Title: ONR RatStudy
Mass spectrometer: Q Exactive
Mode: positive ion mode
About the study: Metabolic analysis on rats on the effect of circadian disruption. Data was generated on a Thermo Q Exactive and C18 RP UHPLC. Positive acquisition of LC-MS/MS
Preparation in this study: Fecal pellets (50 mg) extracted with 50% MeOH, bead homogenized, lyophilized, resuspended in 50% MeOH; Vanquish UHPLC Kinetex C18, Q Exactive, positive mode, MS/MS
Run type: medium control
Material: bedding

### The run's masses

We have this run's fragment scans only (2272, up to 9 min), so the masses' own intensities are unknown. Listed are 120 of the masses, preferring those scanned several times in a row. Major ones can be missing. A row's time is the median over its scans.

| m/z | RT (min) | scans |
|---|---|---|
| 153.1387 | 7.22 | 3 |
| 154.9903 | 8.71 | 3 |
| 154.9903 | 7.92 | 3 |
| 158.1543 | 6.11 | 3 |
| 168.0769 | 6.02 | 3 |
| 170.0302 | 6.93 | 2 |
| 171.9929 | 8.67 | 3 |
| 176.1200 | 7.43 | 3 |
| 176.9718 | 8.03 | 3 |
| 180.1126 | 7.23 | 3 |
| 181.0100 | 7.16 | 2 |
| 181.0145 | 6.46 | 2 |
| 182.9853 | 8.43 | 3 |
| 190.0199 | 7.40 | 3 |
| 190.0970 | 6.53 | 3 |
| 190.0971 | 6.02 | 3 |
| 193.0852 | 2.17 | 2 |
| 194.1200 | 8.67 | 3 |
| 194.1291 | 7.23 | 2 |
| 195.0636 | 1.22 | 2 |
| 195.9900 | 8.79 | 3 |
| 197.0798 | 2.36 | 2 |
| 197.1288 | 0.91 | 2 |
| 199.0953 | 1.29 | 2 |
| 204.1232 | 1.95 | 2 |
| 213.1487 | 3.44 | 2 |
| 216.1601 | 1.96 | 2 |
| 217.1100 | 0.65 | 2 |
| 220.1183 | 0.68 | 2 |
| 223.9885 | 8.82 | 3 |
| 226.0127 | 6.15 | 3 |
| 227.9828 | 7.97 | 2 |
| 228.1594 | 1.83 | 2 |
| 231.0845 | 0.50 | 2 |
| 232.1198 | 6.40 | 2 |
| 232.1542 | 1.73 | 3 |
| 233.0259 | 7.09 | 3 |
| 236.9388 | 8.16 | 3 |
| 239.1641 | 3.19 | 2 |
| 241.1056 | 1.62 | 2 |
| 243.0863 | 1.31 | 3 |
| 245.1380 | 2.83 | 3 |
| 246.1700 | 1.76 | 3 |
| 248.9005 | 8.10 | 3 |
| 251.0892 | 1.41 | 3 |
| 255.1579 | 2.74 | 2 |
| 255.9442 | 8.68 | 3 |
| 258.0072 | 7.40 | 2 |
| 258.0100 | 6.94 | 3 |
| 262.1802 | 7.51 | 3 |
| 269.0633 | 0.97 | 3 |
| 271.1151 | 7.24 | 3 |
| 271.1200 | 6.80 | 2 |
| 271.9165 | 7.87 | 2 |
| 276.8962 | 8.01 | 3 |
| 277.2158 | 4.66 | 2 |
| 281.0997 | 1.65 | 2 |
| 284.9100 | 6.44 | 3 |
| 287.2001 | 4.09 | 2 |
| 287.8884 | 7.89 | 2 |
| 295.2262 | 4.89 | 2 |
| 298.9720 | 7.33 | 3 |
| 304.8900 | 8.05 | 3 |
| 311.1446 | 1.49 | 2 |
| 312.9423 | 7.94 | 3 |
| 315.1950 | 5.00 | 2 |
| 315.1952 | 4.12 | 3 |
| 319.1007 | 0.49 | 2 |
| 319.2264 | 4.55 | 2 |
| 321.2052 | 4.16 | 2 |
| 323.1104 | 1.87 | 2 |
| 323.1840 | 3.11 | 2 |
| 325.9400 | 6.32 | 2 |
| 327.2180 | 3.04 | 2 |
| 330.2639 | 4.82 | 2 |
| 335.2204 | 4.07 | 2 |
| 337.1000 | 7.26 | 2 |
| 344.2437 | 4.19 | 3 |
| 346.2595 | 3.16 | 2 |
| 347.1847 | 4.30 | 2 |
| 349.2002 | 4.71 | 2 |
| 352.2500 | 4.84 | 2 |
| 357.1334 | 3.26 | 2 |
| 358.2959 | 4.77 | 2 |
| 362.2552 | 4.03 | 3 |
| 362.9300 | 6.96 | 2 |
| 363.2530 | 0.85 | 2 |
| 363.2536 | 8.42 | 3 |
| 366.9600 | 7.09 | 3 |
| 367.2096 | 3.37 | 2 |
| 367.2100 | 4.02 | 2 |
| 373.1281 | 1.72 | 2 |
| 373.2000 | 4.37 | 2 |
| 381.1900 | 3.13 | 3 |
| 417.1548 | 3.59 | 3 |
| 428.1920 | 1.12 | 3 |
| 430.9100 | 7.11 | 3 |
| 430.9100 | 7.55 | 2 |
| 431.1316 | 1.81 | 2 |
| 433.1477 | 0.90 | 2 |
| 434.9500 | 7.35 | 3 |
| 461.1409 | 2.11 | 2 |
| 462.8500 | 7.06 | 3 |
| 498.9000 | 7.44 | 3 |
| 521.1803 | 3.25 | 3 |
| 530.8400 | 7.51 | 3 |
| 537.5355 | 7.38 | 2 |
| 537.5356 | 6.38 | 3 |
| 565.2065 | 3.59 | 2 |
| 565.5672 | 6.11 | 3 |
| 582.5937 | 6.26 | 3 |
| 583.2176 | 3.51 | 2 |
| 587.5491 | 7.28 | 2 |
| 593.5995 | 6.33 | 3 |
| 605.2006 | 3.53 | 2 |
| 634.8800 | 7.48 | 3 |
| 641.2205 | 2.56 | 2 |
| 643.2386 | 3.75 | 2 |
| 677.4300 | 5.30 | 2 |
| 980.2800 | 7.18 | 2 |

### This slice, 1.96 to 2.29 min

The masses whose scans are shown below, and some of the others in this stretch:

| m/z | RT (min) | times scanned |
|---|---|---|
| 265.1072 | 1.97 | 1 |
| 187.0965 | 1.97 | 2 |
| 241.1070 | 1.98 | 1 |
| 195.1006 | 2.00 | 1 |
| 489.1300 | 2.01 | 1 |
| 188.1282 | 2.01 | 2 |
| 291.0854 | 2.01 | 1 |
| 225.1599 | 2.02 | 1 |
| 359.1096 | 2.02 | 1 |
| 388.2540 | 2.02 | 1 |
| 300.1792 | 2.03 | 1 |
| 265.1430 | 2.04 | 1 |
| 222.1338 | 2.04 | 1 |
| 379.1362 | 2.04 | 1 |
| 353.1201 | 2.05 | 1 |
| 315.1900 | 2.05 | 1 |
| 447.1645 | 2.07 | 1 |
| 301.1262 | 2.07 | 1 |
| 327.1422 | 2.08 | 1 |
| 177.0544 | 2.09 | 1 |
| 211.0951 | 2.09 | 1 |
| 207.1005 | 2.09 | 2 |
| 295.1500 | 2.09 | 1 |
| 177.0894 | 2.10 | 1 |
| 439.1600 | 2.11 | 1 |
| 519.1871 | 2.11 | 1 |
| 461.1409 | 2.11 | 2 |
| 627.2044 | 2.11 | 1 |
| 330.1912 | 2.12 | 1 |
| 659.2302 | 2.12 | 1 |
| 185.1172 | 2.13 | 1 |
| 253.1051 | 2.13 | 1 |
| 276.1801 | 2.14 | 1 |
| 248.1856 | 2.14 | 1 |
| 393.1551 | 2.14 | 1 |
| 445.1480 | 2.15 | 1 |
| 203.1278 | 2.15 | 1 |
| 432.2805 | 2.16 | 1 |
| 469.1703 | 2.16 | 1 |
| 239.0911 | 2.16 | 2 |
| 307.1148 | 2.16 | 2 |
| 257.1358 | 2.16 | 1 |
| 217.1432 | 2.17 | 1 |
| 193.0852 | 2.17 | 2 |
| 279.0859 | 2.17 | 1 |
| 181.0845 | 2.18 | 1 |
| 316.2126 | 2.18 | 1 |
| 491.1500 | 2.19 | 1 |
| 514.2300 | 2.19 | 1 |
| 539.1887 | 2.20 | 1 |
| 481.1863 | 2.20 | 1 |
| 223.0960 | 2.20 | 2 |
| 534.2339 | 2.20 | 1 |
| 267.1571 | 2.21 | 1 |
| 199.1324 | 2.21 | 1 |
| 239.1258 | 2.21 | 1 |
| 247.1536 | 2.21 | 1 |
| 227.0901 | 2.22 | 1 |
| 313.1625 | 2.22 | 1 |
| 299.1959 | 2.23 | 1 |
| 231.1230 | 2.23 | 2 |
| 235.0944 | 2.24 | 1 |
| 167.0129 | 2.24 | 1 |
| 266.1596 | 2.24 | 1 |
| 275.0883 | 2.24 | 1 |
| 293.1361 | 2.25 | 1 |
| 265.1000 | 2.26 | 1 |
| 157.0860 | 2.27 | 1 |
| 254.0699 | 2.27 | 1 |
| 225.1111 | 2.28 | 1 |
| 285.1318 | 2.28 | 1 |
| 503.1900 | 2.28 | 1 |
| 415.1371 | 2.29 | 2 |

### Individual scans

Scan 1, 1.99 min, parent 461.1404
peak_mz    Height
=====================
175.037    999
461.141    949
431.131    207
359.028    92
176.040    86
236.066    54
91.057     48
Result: Likely formula C21H26O10 ([M+Na]+, ion C21H26NaO10+). This scan alone may not settle the call. Estimated probability 0.79.
Peak assignments: 175.037 = C8H8NaO3+ | 431.131 = C20H24NaO9+ loss of CH2O | 461.141 = C21H26NaO10+ (precursor)
Candidates for C21H26O10 [M+Na]+, with the chance of each: 0.19 COc1cc(C(=O)C(CO)Oc2c(OC)cc(C(O)C(O)CO)cc2OC)ccc1O (in silico) | 0.81 none of these

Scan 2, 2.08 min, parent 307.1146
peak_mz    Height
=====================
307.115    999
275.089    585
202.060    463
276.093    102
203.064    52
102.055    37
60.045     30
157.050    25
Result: Likely formula C14H20O6 ([M+Na]+, ion C14H20NaO6+). Estimated probability 0.80.
Peak assignments: 157.050 = C7H9O4+ | 202.060 = C10H11NaO3+• | 275.089 = C13H16NaO5+ loss of CH4O | 307.115 = C14H20NaO6+ (precursor)

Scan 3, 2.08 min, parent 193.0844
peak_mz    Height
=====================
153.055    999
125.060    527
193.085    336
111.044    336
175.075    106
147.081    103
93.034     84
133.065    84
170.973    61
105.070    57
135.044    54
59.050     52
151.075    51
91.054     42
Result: Best ion formula, uncertain: C9H14NaO3+. Another ion of the same compound would help confirm this.

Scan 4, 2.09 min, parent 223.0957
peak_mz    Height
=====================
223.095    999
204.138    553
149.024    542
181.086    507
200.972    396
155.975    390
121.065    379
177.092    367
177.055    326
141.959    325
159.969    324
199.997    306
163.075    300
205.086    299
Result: Neutral losses: C2H2O to 181.086, CH2O2 to 177.092, C2H6O to 177.055, C2H4O2 to 163.075.

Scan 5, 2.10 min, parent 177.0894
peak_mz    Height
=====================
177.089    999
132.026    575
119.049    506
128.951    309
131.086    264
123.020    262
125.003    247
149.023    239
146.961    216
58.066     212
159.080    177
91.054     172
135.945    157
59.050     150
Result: By mass alone: 131.086 C10H11+, 91.054 C7H7+, 59.050 C3H7O+, 58.066 C3H8N+.

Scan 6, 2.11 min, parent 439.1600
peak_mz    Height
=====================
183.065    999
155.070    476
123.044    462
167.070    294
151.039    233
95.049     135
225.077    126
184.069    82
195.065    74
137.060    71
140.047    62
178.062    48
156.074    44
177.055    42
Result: Appears at about the same time as scan 1, and together they fit one molecule, C21H26O10, as [M+Na]+ there and [M+H]+ here. That would make the ion C21H27O10+.
Peak assignments: 95.049 = C6H7O+ | 123.044 = C7H7O2+ | 137.060 = C8H9O2+ | 151.039 = C8H7O3+ | 155.070 = C8H11O3+ | 167.070 = C9H11O3+ | 177.055 = C10H9O3+ | 183.065 = C9H11O4+ | 195.065 = C10H11O4+ | 225.077 = C11H13O5+
Candidates for C21H26O10 [M+H]+, with the chance of each: 0.19 COc1cc(C(O)C(CO)Oc2c(OC)cc(C(=O)CO)cc2OC)cc(OC)c1O (in silico) | 0.81 none of these

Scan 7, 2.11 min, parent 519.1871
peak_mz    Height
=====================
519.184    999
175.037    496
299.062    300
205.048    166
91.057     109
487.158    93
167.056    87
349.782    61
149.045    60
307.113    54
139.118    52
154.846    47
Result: Best ion formula, uncertain: C26H31O11+. This scan alone may not settle the call.

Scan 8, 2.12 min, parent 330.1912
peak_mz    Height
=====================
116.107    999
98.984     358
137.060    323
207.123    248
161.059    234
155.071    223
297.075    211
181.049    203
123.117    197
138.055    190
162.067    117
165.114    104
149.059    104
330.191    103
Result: By mass alone: 123.117 C9H15+.

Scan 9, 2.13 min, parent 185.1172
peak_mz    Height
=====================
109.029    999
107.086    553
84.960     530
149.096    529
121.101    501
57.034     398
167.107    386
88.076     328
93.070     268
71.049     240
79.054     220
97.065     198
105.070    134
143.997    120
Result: Likely formula C10H16O3 ([M+H]+, ion C10H17O3+). Estimated probability 0.73.
Peak assignments: 57.034 = C3H5O+ | 71.049 = C4H7O+ | 79.054 = C6H7+ | 93.070 = C7H9+ loss of C3H8O3 | 97.065 = C6H9O+ loss of C4H8O2 | 105.070 = C8H9+ | 107.086 = C8H11+ loss of C2H6O3 | 121.101 = C9H13+ loss of CH2O2 + H2O | 149.096 = C10H13O+ loss of 2 H2O | 167.107 = C10H15O2+ loss of H2O
Candidates for C10H16O3 [M+H]+, with the chance of each: 0.11 CCCC1OC(C)C2COC(=O)C12 | 0.08 CCCC1OC(C)C2C(=O)OCC12 | 0.04 1,6,6-trimethyl-2,7-dioxabicyclo[3.2.2]nonan-3-one, CC12CCC(CC(=O)O1)C(C)(C)O2 | 0.77 none of these

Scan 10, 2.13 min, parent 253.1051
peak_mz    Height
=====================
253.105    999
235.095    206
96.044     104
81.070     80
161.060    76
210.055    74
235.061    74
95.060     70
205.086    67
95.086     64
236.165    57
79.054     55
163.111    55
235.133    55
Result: Best ion formula, uncertain: C11H18NaO5+. Another ion of the same compound would help confirm this. Estimated probability 0.84.
Peak assignments: 79.054 = C6H7+ | 81.070 = C6H9+ | 95.086 = C7H11+ | 161.060 = C10H9O2+ | 235.095 = C11H16NaO4+ loss of H2O | 253.105 = C11H18NaO5+ (precursor)

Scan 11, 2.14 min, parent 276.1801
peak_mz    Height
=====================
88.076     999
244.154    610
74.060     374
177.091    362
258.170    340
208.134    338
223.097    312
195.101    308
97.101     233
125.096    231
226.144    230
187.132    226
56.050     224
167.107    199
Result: Likely formula C13H25NO5 ([M+H]+, ion C13H26NO5+). Estimated probability 0.82.
Peak assignments: 56.050 = C3H6N+ | 74.060 = C3H8NO+ | 88.076 = C4H10NO+ | 97.101 = C7H13+ | 125.096 = C8H13O+ | 167.107 = C10H15O2+ | 177.091 = C11H13O2+ | 187.132 = C10H19O3+ loss of C3H7NO2 | 195.101 = C11H15O3+ | 208.134 = C12H18NO2+ | 226.144 = C12H20NO3+ | 244.154 = C12H22NO4+ loss of CH4O | 258.170 = C13H24NO4+ loss of H2O

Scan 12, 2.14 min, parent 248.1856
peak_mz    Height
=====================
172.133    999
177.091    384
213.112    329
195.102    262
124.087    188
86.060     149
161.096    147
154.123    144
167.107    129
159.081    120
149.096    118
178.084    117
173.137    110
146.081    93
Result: Best ion formula, uncertain: C12H26NO4+.

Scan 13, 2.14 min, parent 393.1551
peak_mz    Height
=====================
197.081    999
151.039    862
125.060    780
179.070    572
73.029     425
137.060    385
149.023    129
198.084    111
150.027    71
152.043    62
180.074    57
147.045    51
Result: The ion is C20H25O8+. Estimated probability 1.00. Likely class: Organooxygen compounds.
Peak assignments: 73.029 = C3H5O2+ | 125.060 = C7H9O2+ | 137.060 = C8H9O2+ | 147.045 = C9H7O2+ | 149.023 = C8H5O3+ | 151.039 = C8H7O3+ | 179.070 = C10H11O3+ | 197.081 = C10H13O4+

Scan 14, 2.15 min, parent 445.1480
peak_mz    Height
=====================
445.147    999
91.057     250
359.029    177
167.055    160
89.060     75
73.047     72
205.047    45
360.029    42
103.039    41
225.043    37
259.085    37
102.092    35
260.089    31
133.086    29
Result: By mass alone: 103.039 C4H7O3+, 89.060 C4H9O2+.

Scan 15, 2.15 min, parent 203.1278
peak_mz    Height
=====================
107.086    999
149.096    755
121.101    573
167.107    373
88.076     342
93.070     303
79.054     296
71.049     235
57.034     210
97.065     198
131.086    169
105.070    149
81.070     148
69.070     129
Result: Likely formula C10H18O4 ([M+H]+, ion C10H19O4+). Estimated probability 0.95.
Peak assignments: 57.034 = C3H5O+ | 69.070 = C5H9+ | 71.049 = C4H7O+ | 79.054 = C6H7+ | 81.070 = C6H9+ | 93.070 = C7H9+ | 97.065 = C6H9O+ | 105.070 = C8H9+ | 107.086 = C8H11+ | 121.101 = C9H13+ | 131.086 = C10H11+ | 149.096 = C10H13O+ loss of 3 H2O | 167.107 = C10H15O2+ loss of 2 H2O

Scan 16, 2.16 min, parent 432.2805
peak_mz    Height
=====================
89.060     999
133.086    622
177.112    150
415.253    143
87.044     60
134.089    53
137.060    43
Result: [M+NH4]+ of C18H38O10, probably Nonaethylene glycol, OCCOCCOCCOCCOCCOCCOCCOCCOCCO. Estimated probability 0.87. Likely class: Organooxygen compounds.
Peak assignments: 87.044 = C4H7O2+ | 89.060 = C4H9O2+ (*CCOCCO) | 133.086 = C6H13O3+ (*CCOCCOCCO) | 137.060 = C8H9O2+ | 177.112 = C8H17O4+ (*CCOCCOCCOCCO) | 415.253 = C18H39O10+ loss of NH3
Candidates for C18H38O10 [M+NH4]+, with the chance of each: 0.87 Nonaethylene glycol, OCCOCCOCCOCCOCCOCCOCCOCCOCCO | 0.13 none of these

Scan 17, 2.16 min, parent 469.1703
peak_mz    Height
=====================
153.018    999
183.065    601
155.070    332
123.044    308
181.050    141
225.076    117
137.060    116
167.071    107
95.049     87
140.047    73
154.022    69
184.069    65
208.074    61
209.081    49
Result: Likely formula C22H28O11 ([M+H]+, ion C22H29O11+). Estimated probability 0.81.
Peak assignments: 95.049 = C6H7O+ | 123.044 = C7H7O2+ | 137.060 = C8H9O2+ | 153.018 = C7H5O4+ | 155.070 = C8H11O3+ | 167.071 = C9H11O3+ | 181.050 = C9H9O4+ | 183.065 = C9H11O4+ | 209.081 = C11H13O4+ | 225.076 = C11H13O5+

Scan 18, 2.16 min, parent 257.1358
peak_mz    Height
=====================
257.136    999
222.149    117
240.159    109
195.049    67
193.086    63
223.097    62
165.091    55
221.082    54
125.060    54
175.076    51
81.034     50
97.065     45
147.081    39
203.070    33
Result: Unknown.

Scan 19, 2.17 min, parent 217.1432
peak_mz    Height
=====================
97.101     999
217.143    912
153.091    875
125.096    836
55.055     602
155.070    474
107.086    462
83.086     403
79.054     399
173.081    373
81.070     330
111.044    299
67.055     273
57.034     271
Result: A weak lead: MG 8:1, C11H20O4, [M+H]+. Estimated probability 0.53.
Peak assignments: 55.055 = C4H7+ | 57.034 = C3H5O+ | 67.055 = C5H7+ | 79.054 = C6H7+ | 81.070 = C6H9+ | 83.086 = C6H11+ | 97.101 = C7H13+ | 107.086 = C8H11+ | 111.044 = C6H7O2+ | 125.096 = C8H13O+ loss of C3H8O3 | 153.091 = C9H13O2+ | 155.070 = C8H11O3+ | 173.081 = C8H13O4+ loss of C3H8 | 217.143 = C11H21O4+ (precursor)

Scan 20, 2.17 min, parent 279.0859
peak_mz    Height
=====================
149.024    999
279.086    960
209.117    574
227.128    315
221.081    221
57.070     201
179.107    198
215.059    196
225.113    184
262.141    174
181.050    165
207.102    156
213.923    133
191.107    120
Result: By mass alone: 57.070 C4H9+.

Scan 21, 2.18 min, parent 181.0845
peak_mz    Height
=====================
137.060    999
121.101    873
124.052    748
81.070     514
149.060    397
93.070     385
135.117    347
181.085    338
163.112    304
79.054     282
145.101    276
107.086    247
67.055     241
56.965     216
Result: The ion is C10H13O3+. Estimated probability 0.99.
Peak assignments: 67.055 = C5H7+ | 79.054 = C6H7+ | 81.070 = C6H9+ | 93.070 = C7H9+ loss of C3H4O3 | 107.086 = C8H11+ loss of C2H2O3 | 124.052 = C7H8O2+• | 137.060 = C8H9O2+ loss of C2H4O | 149.060 = C9H9O2+ loss of CH4O | 181.085 = C10H13O3+ (precursor)

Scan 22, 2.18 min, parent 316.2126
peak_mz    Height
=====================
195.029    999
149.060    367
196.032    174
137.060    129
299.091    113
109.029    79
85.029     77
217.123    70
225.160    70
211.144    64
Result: Best ion formula, uncertain: C16H30NO5+. The call may need more than this one scan. Some main peaks are unassigned, so the spectrum may be mixed.

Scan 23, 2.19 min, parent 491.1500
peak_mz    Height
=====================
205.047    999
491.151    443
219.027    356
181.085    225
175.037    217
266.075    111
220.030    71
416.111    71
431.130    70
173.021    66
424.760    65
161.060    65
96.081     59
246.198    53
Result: Elutes with scan 17, and the two masses fit one molecule, C22H28O11, as [M+H]+ there and [M+Na]+ here. From this scan alone: By mass alone: 96.081 C6H10N+. Candidate ion formulas, none certain: C22H28NaO11+ 0.09.

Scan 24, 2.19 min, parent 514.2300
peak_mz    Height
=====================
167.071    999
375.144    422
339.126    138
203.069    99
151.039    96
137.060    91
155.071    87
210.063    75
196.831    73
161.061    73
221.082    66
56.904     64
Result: Likely formula C24H32O11 ([M+NH4]+, ion C24H36NO11+). Estimated probability 0.95.
Peak assignments: 137.060 = C8H9O2+ | 151.039 = C8H7O3+ | 155.071 = C8H11O3+ | 167.071 = C9H11O3+ | 203.069 = C12H11O3+ | 221.082 = C12H13O4+

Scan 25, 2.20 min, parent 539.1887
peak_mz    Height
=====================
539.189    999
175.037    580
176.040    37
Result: Best ion formula, uncertain: C27H32NaO10+. Estimated probability 0.67.
Peak assignments: 175.037 = C8H8NaO3+ | 539.189 = C27H32NaO10+ (precursor)
Candidates for C27H32O10 [M+Na]+, with the chance of each: 0.29 COc1cc(C(O)C(CO)Oc2ccc(C(O)C(CO)c3ccc(O)c(OC)c3)cc2OC)ccc1O | 0.71 none of these

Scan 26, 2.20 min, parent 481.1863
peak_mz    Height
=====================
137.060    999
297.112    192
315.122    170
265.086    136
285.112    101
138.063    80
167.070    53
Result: Best ion formula, uncertain: C27H29O8+. Estimated probability 0.86.
Peak assignments: 137.060 = C8H9O2+ | 167.070 = C9H11O3+ | 265.086 = C17H13O3+ | 285.112 = C17H17O4+ | 297.112 = C18H17O4+ | 315.122 = C18H19O5+

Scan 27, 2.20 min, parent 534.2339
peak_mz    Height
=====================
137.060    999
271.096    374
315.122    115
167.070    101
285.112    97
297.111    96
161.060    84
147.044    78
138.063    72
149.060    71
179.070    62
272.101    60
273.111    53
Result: Likely formula C27H32O10 ([M+NH4]+, ion C27H36NO10+). Estimated probability 0.98. Likely class: Dibenzylbutane lignans.
Peak assignments: 137.060 = C8H9O2+ | 147.044 = C9H7O2+ | 149.060 = C9H9O2+ | 161.060 = C10H9O2+ | 167.070 = C9H11O3+ | 179.070 = C10H11O3+ | 271.096 = C16H15O4+ | 273.111 = C16H17O4+ | 285.112 = C17H17O4+ | 297.111 = C18H17O4+ | 315.122 = C18H19O5+
Candidates for C27H32O10 [M+NH4]+, with the chance of each: 0.44 COc1cc(C(O)C(CO)Oc2ccc(C(O)C(CO)c3ccc(O)c(OC)c3)cc2OC)ccc1O | 0.06 COc1cc(C(O)C(CO)Oc2ccc(C(O)C(CO)Oc3ccccc3OC)cc2OC)ccc1O | 0.50 none of these

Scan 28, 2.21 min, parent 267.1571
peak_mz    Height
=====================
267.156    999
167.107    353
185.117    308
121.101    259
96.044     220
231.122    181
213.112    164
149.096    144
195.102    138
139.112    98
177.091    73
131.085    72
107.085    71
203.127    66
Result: By mass alone: 131.085 C10H11+, 107.085 C8H11+. Candidate ion formulas, none certain: C13H24NaO4+ 0.11.

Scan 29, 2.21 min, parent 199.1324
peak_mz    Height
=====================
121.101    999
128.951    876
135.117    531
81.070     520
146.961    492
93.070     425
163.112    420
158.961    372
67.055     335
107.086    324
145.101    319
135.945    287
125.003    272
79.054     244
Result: The ion is C11H19O3+. Another ion of the same compound would help confirm this. Estimated probability 0.96.
Peak assignments: 67.055 = C5H7+ | 79.054 = C6H7+ | 81.070 = C6H9+ | 93.070 = C7H9+ | 107.086 = C8H11+ loss of C3H8O3 | 121.101 = C9H13+ loss of C2H6O3 | 135.117 = C10H15+ loss of CH2O2 + H2O | 145.101 = C11H13+ loss of 3 H2O | 163.112 = C11H15O+ loss of 2 H2O

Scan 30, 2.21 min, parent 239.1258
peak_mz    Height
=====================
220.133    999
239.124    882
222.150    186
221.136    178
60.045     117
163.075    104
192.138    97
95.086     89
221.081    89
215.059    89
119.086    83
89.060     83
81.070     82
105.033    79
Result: Appears at about the same time as scan 19, and the two masses fit one molecule, C11H20O4, as [M+H]+ there and [M+Na]+ here. So this ion is probably C11H20NaO4+.

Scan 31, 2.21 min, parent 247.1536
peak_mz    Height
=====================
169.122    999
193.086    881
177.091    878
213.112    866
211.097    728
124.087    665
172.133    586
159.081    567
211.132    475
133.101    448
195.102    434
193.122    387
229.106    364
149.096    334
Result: Best ion formula, uncertain: C12H23O5+. Estimated probability 0.66.
Peak assignments: 133.101 = C10H13+ | 149.096 = C10H13O+ | 159.081 = C11H11O+ | 169.122 = C10H17O2+ loss of C2H6O3 | 177.091 = C11H13O2+ | 193.122 = C12H17O2+ loss of 3 H2O | 195.102 = C11H15O3+ | 211.132 = C12H19O3+ loss of 2 H2O | 213.112 = C11H17O4+

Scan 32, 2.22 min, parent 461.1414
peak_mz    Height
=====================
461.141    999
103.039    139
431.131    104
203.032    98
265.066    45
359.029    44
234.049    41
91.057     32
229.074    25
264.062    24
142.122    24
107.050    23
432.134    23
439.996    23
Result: Likely formula C21H26O10 ([M+Na]+, ion C21H26NaO10+). This scan alone may not settle the call. Estimated probability 0.70.
Peak assignments: 103.039 = C4H7O3+ | 107.050 = C7H7O+ | 203.032 = C9H8NaO4+ | 234.049 = C10H11NaO5+• | 431.131 = C20H24NaO9+ loss of CH2O | 461.141 = C21H26NaO10+ (precursor)
Candidates for C21H26O10 [M+Na]+, with the chance of each: 0.17 COc1cc(C(=O)C(CO)Oc2c(OC)cc(C(O)C(O)CO)cc2OC)ccc1O (in silico) | 0.83 none of these

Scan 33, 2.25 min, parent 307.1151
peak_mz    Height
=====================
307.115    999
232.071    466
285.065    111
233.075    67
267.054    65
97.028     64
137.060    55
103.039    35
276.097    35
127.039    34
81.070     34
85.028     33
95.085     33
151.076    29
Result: Best ion formula, uncertain: C14H20NaO6+. Estimated probability 0.85.
Peak assignments: 81.070 = C6H9+ | 85.028 = C4H5O2+ | 95.085 = C7H11+ | 97.028 = C5H5O2+ | 103.039 = C4H7O3+ | 127.039 = C6H7O3+ | 137.060 = C8H9O2+ | 151.076 = C9H11O2+ | 232.071 = C11H13NaO4+• | 307.115 = C14H20NaO6+ (precursor)
Candidates for C14H20O6 [M+Na]+, with the chance of each: 0.10 COc1cc(C=CCO)cc(OC)c1OC(CO)CO | 0.90 none of these

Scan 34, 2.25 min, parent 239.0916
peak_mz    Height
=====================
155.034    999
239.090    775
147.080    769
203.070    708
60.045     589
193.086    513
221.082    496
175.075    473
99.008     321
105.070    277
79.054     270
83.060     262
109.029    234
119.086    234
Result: Likely formula C12H14O5 ([M+H]+, ion C12H15O5+). Estimated probability 0.84.
Peak assignments: 79.054 = C6H7+ | 99.008 = C4H3O3+ | 105.070 = C8H9+ | 109.029 = C6H5O2+ | 119.086 = C9H11+ | 147.080 = C10H11O+ loss of C2H4O4 | 155.034 = C7H7O4+ loss of C5H8O | 175.075 = C11H11O2+ loss of CH2O2 + H2O | 193.086 = C11H13O3+ loss of CH2O2 | 203.070 = C12H11O3+ loss of 2 H2O | 221.082 = C12H13O4+ loss of H2O | 239.090 = C12H15O5+ (precursor)

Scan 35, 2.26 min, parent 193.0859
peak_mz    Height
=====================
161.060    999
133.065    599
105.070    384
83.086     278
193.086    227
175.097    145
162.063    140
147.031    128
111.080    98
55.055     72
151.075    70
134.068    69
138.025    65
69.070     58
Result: The ion is C11H13O3+. Estimated probability 1.00.
Peak assignments: 55.055 = C4H7+ | 69.070 = C5H9+ | 105.070 = C8H9+ loss of C3H4O3 | 111.080 = C7H11O+ loss of C4H2O2 | 133.065 = C9H9O+ loss of C2H4O2 | 151.075 = C9H11O2+ loss of C2H2O | 161.060 = C10H9O2+ loss of CH4O | 193.086 = C11H13O3+ (precursor)

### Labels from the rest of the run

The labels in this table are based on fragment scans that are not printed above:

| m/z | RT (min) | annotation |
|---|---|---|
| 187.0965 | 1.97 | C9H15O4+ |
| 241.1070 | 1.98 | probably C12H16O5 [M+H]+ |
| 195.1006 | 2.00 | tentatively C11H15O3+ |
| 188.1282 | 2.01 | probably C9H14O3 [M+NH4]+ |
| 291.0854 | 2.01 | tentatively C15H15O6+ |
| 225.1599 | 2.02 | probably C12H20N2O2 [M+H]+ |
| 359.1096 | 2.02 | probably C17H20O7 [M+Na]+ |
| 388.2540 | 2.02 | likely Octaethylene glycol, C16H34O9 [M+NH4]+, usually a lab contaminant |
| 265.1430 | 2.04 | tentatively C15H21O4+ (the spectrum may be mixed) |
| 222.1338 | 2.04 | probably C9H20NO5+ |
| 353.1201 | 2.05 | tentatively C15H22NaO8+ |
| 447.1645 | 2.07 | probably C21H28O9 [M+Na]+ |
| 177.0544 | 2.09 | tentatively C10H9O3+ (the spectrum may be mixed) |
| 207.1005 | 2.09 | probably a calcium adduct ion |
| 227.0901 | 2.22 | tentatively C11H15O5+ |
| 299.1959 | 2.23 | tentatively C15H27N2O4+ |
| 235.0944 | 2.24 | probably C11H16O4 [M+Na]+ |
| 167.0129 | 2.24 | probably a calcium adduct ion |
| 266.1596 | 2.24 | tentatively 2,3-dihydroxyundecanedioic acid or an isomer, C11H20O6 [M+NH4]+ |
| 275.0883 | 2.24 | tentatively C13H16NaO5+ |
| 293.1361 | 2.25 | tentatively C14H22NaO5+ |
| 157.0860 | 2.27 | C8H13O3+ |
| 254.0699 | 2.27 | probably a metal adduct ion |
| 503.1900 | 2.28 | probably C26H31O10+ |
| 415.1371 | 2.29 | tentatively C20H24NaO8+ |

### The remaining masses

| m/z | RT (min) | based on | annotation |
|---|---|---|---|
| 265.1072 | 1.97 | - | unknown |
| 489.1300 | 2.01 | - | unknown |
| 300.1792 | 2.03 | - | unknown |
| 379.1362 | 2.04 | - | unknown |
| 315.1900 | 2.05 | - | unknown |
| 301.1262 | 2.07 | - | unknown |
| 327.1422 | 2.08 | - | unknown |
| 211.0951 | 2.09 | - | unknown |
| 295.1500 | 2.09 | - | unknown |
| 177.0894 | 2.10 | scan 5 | unknown |
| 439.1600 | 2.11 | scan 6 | probably C21H26O10 [M+H]+ |
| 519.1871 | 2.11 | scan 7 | tentatively C26H31O11+ |
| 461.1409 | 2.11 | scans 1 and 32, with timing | probably [M+Na]+ of the molecule that gives 439.1600 (C21H26O10) |
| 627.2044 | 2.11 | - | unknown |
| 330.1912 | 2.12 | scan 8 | unknown |
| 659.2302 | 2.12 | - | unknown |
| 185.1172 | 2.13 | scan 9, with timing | probably [M+H-H2O]+ of the molecule that gives 203.1278 (C10H18O4) |
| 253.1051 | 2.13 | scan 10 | tentatively C11H18NaO5+ |
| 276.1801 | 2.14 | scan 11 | probably C13H25NO5 [M+H]+ |
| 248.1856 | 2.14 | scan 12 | tentatively C12H26NO4+ |
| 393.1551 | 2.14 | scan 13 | C20H25O8+ |
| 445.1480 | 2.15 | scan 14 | unknown |
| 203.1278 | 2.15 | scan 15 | probably C10H18O4 [M+H]+ |
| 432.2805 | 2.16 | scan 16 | likely Nonaethylene glycol, C18H38O10 [M+NH4]+, usually a lab contaminant |
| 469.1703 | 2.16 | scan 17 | probably C22H28O11 [M+H]+ |
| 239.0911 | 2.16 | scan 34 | probably C12H14O5 [M+H]+ |
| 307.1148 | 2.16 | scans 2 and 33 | probably C14H20O6 [M+Na]+ |
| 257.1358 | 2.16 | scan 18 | unknown |
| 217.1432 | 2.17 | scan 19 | tentatively MG 8:1, C11H20O4 [M+H]+ |
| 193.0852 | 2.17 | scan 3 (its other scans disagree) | tentatively C9H14NaO3+ |
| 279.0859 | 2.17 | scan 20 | unknown |
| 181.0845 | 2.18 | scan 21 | C10H13O3+ |
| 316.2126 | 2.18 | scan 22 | tentatively C16H30NO5+ (the spectrum may be mixed) |
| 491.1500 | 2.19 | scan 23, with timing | probably [M+Na]+ of the molecule that gives 469.1703 (C22H28O11) |
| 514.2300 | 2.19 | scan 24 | probably C24H32O11 [M+NH4]+ |
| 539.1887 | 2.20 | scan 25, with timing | probably [M+Na]+ of the molecule that gives 534.2339 (C27H32O10) |
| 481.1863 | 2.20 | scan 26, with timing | probably [M+H-2H2O]+ of the molecule that gives 534.2339 (C27H32O10) |
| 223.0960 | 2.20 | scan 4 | unknown |
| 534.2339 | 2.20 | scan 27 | probably C27H32O10 [M+NH4]+ |
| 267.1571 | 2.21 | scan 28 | unknown |
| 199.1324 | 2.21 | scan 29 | probably C11H19O3+ |
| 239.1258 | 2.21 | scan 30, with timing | probably [M+Na]+ of the molecule that gives 217.1432 (tentatively MG 8:1) |
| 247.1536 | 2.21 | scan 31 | tentatively C12H23O5+ |
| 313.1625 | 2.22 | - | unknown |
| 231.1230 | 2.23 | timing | probably [M+H-H2O]+ of the molecule that gives 266.1596 (tentatively 2,3-dihydroxyundecanedioic acid or an isomer) |
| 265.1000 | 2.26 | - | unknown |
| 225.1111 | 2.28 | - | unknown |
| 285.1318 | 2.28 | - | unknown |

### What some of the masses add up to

- At 2.11 min, 2 masses probably come from one molecule, C21H26O10: 439.1600 [M+H]+ and 461.1409 [M+Na]+.
- At 2.15 min, 2 masses probably come from one molecule, C10H18O4: 203.1278 [M+H]+ and 185.1172 [M+H-H2O]+.
- At 2.16 min, 2 masses probably come from one molecule, C22H28O11: 469.1703 [M+H]+ and 491.1500 [M+Na]+.
- At 2.17 min, 2 masses probably come from one molecule, tentatively MG 8:1 (C11H20O4): 217.1432 [M+H]+ and 239.1258 [M+Na]+.
- At 2.20 min, 3 masses probably come from one molecule, C27H32O10: 534.2339 [M+NH4]+, 539.1887 [M+Na]+ and 481.1863 [M+H-2H2O]+.
- At 2.24 min, 2 masses probably come from one molecule, tentatively 2,3-dihydroxyundecanedioic acid or an isomer (C11H20O6): 266.1596 [M+NH4]+ and 231.1230 [M+H-H2O]+.